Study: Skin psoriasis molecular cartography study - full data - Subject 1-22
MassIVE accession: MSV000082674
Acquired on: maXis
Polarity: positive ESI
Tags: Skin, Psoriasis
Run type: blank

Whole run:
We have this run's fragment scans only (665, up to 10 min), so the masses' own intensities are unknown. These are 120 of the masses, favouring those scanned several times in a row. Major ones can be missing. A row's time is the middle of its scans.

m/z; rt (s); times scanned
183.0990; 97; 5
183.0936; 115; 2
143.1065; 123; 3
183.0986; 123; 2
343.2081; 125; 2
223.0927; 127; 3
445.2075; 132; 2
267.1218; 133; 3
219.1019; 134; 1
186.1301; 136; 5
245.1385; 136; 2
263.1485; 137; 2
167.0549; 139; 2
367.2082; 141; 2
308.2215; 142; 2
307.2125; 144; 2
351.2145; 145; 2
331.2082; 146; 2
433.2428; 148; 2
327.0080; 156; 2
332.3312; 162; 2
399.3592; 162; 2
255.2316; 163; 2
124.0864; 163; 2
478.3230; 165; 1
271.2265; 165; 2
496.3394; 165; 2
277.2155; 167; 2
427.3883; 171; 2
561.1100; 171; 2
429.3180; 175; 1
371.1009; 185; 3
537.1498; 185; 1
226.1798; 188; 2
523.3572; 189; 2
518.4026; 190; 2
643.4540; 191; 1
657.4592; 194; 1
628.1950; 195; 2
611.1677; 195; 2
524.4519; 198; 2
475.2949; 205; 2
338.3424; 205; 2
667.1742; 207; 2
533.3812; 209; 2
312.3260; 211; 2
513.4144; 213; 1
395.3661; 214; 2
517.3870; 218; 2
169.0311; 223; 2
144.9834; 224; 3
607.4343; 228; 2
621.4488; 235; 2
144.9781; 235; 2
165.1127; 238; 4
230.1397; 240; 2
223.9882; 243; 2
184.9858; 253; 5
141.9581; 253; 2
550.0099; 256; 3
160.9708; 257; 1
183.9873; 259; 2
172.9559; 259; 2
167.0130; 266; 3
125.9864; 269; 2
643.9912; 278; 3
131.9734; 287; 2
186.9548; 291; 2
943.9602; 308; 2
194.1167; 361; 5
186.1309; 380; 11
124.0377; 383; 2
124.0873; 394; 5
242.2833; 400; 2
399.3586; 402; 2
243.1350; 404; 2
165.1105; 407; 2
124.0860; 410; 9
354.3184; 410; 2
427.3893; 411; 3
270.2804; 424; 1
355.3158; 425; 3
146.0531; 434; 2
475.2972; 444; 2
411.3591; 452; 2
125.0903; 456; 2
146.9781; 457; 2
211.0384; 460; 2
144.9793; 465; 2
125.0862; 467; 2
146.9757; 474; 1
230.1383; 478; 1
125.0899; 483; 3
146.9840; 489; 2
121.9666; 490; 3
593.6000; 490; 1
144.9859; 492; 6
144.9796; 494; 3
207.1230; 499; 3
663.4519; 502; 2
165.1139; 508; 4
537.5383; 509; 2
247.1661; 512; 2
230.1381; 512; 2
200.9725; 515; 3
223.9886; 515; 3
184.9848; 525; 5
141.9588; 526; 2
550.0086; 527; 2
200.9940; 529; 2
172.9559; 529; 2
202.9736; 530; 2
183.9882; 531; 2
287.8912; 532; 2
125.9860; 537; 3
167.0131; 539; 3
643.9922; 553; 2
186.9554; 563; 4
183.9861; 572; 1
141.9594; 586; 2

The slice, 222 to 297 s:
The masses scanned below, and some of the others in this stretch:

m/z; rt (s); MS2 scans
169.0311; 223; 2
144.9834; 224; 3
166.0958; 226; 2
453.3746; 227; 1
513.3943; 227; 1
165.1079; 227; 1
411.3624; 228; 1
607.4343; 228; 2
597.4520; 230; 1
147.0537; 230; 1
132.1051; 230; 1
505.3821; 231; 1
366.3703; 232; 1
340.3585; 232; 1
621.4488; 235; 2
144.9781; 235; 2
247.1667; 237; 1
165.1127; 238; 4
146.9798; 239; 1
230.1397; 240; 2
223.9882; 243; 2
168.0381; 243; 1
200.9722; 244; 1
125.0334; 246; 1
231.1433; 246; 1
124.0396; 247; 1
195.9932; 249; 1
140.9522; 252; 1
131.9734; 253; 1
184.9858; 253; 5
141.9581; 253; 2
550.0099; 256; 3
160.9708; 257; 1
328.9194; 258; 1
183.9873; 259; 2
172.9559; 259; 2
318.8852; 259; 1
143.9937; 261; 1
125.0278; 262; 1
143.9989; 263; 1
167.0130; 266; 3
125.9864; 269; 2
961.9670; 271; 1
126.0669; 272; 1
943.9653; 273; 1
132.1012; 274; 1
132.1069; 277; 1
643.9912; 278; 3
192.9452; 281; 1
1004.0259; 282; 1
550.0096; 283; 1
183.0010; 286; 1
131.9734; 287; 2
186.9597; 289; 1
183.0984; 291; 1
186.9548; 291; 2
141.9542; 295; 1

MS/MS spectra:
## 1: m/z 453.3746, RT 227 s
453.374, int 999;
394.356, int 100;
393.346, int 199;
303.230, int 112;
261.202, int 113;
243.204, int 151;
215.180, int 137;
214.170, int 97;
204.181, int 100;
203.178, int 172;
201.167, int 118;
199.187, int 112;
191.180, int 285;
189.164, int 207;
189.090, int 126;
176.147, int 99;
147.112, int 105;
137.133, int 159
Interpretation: Ion formula probably C31H49O2+. This scan alone may not settle the call.

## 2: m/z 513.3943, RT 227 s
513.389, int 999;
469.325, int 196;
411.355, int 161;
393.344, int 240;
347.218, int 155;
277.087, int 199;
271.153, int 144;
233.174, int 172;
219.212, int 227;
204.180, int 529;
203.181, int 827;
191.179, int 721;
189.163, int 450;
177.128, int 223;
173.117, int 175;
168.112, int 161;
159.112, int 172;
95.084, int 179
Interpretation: Ion formula probably C33H53O4+.
Peak assignments: 95.084: C7H11+ | 173.117: C9H17O3+ | 177.128: C12H17O+ | 189.163: C14H21+ | 191.179: C14H23+ | 203.181: C15H23+ | 219.212: C16H27+ | 233.174: C12H25O4+ | 513.389: C33H53O4+ (precursor)

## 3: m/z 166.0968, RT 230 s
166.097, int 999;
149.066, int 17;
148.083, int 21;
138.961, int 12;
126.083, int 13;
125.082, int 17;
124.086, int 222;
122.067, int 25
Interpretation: Ion formula probably C8H12N3O+. This scan alone may not settle the call.
Peak assignments: 124.086: C6H10N3+ (C2H2O lost) | 166.097: C8H12N3O+ (precursor)

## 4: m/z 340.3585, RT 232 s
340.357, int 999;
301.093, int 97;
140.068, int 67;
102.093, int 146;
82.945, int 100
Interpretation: Ion formula probably C22H46NO+. This scan alone may not settle the call.

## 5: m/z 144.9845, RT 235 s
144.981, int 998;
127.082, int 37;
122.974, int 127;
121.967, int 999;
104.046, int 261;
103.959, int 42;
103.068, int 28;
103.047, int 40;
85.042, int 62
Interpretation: Reads as inorganic or metal-containing ion. This scan alone may not settle the call.

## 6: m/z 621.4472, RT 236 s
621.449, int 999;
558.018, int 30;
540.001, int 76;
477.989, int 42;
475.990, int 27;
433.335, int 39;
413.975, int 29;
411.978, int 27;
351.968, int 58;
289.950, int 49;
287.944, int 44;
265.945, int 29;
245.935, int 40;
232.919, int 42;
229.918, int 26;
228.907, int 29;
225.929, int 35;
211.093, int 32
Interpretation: Ion formula probably C38H62NaO5+. This ion alone may not settle the call.

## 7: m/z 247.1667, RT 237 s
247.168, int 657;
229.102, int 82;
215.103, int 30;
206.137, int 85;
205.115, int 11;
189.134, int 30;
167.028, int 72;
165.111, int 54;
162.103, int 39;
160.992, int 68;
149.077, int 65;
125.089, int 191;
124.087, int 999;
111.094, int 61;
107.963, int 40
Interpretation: Ion formula probably C12H19N6+. This scan alone may not settle the call.
Peak assignments: 124.087: C6H10N3+ | 247.168: C12H19N6+ (precursor)

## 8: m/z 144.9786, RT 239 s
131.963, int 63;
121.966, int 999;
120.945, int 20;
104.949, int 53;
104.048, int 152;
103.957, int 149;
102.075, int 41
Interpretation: Reads as inorganic or metal-containing ion.

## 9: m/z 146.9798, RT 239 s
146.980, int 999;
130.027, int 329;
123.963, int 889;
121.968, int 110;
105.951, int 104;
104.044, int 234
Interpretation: Reads as inorganic or metal-containing ion.

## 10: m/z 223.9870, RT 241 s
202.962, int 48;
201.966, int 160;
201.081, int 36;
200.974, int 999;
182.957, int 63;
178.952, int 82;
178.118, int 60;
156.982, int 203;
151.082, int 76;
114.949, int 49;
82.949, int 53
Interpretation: Reads as inorganic or metal-containing ion.

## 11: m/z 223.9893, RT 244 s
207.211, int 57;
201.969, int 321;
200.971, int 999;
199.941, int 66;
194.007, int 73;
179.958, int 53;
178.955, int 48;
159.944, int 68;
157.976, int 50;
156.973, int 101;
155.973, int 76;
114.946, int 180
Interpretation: Reads as inorganic or metal-containing ion.

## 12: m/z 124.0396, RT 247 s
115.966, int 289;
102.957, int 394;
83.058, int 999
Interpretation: Ion formula probably C6H6NO2+.

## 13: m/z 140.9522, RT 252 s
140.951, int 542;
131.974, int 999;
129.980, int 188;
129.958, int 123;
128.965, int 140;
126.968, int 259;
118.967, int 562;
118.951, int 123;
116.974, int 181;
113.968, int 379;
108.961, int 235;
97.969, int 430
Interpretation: Reads as inorganic or metal-containing ion.

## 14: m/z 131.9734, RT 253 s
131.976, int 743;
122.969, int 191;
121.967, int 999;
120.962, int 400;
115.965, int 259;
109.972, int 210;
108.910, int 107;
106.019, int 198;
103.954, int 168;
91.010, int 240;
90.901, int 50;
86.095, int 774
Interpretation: Reads as inorganic or metal-containing ion. This scan alone may not settle the call.

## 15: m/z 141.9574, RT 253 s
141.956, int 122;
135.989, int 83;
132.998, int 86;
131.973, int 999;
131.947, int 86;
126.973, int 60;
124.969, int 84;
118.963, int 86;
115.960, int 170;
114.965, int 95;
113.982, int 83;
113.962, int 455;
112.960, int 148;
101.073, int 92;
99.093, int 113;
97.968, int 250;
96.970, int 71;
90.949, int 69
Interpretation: Reads as inorganic or metal-containing ion.

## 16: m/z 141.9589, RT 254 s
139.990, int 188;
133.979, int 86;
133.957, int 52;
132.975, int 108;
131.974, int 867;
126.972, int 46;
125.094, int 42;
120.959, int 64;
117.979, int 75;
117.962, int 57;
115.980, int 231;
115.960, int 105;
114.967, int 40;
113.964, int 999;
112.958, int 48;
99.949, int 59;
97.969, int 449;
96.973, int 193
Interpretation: Reads as inorganic or metal-containing ion.

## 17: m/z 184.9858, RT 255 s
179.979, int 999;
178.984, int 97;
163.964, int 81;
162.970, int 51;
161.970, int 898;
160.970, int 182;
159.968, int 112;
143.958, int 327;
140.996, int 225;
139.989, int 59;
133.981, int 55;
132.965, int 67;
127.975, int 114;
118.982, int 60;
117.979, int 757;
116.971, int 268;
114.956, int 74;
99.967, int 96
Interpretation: Reads as inorganic or metal-containing ion.

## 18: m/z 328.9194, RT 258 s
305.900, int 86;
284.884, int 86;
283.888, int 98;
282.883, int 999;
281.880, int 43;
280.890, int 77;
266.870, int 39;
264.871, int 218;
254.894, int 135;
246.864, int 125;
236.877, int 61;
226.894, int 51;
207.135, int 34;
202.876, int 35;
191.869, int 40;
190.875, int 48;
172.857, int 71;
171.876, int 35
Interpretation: Reads as inorganic or metal-containing ion.

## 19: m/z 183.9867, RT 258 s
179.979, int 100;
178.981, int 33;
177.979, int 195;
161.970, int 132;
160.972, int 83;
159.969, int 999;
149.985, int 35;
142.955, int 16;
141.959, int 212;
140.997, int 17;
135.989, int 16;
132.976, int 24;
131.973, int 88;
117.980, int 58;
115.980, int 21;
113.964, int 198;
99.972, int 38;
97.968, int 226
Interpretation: Reads as inorganic or metal-containing ion.

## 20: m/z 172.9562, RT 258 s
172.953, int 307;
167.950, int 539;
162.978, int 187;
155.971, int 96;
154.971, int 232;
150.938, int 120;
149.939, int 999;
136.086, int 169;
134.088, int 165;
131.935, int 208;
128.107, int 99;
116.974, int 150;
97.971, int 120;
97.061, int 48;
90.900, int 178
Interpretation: Reads as inorganic or metal-containing ion. This scan alone may not settle the call.

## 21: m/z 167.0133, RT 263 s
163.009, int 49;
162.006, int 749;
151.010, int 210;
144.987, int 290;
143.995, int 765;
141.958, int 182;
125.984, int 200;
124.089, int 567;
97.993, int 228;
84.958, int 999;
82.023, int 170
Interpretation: Likely calcium adduct ion: CaC5H7N2O2+.

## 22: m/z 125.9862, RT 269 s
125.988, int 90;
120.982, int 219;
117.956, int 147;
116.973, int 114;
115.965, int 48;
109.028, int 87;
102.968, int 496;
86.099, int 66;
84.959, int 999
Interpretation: Likely calcium adduct ion: CaC3H4NO2+.

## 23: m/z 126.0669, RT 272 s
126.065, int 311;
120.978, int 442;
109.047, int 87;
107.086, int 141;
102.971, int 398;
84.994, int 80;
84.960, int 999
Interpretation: Ion C5H8N3O+, likely [M+H]+ of C5H7N3O; structure open. Much of the strong signal is not assigned to this ion.

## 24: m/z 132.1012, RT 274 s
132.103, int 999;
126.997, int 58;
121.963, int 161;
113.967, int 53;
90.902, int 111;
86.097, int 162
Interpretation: Ion C6H14NO2+, likely [M+H]+ of C6H13NO2; structure open.

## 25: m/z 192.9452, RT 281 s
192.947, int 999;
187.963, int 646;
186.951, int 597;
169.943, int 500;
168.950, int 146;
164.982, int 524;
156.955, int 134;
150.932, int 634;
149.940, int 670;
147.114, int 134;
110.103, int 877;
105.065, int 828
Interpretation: Precursor loses HNCO to 149.940. No confident formula. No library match.

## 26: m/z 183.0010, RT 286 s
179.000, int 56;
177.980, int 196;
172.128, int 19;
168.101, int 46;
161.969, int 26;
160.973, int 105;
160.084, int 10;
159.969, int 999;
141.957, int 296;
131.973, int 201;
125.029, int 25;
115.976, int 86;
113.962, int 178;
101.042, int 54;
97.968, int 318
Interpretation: Reads as inorganic or metal-containing ion.

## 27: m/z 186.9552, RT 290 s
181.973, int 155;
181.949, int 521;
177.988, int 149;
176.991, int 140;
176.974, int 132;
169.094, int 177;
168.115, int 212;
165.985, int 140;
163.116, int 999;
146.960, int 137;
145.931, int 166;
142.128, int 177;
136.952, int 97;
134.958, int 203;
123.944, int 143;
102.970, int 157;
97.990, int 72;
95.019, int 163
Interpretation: Reads as inorganic or metal-containing ion. This scan alone may not settle the call.

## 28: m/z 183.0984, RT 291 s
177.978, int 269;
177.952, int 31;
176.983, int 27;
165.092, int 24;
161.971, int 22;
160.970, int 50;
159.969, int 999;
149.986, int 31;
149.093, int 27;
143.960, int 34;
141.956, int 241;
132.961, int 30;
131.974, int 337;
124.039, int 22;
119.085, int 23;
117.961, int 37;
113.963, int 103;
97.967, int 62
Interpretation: Reads as inorganic or metal-containing ion.

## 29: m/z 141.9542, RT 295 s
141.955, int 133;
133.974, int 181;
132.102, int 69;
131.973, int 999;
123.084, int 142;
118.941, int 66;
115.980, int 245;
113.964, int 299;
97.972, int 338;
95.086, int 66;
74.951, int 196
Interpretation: Reads as inorganic or metal-containing ion.

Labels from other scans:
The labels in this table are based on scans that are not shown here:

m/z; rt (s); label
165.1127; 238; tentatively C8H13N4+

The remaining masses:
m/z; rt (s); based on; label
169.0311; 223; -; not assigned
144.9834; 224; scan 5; probably an inorganic or metal-containing ion
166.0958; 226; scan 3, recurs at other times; tentatively C8H12N3O+ (perhaps background, or a peak's tail)
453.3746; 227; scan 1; tentatively C31H49O2+
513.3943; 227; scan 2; tentatively C33H53O4+
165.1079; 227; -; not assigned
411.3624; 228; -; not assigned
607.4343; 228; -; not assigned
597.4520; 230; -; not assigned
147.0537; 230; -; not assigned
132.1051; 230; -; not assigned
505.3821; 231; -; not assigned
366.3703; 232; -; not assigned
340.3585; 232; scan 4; tentatively C22H46NO+
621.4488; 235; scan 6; tentatively C38H62NaO5+
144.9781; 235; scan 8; probably an inorganic or metal-containing ion
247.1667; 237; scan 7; tentatively C12H19N6+
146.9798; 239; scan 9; probably an inorganic or metal-containing ion
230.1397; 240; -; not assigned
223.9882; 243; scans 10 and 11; probably an inorganic or metal-containing ion
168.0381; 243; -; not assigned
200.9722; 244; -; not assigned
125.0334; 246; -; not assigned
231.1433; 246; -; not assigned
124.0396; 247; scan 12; tentatively C6H6NO2+
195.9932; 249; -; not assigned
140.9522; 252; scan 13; probably an inorganic or metal-containing ion
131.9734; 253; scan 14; probably an inorganic or metal-containing ion
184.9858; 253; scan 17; probably an inorganic or metal-containing ion
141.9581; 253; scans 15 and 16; probably an inorganic or metal-containing ion
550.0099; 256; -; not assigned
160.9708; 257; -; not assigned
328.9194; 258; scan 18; probably an inorganic or metal-containing ion
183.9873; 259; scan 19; probably an inorganic or metal-containing ion
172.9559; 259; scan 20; probably an inorganic or metal-containing ion
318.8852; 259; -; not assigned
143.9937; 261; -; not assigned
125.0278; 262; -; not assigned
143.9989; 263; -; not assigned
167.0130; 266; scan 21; probably a calcium adduct ion
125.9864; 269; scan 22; probably a calcium adduct ion
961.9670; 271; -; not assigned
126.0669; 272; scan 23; probably C5H7N3O [M+H]+ (the spectrum may be mixed)
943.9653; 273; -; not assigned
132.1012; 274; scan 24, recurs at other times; probably C6H13NO2 [M+H]+ (perhaps background, or a peak's tail)
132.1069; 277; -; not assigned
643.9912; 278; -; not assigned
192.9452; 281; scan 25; not assigned
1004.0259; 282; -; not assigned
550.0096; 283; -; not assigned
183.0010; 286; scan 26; probably an inorganic or metal-containing ion
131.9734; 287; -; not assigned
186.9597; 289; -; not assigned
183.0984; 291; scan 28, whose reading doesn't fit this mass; not assigned
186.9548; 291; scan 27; probably an inorganic or metal-containing ion
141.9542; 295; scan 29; probably an inorganic or metal-containing ion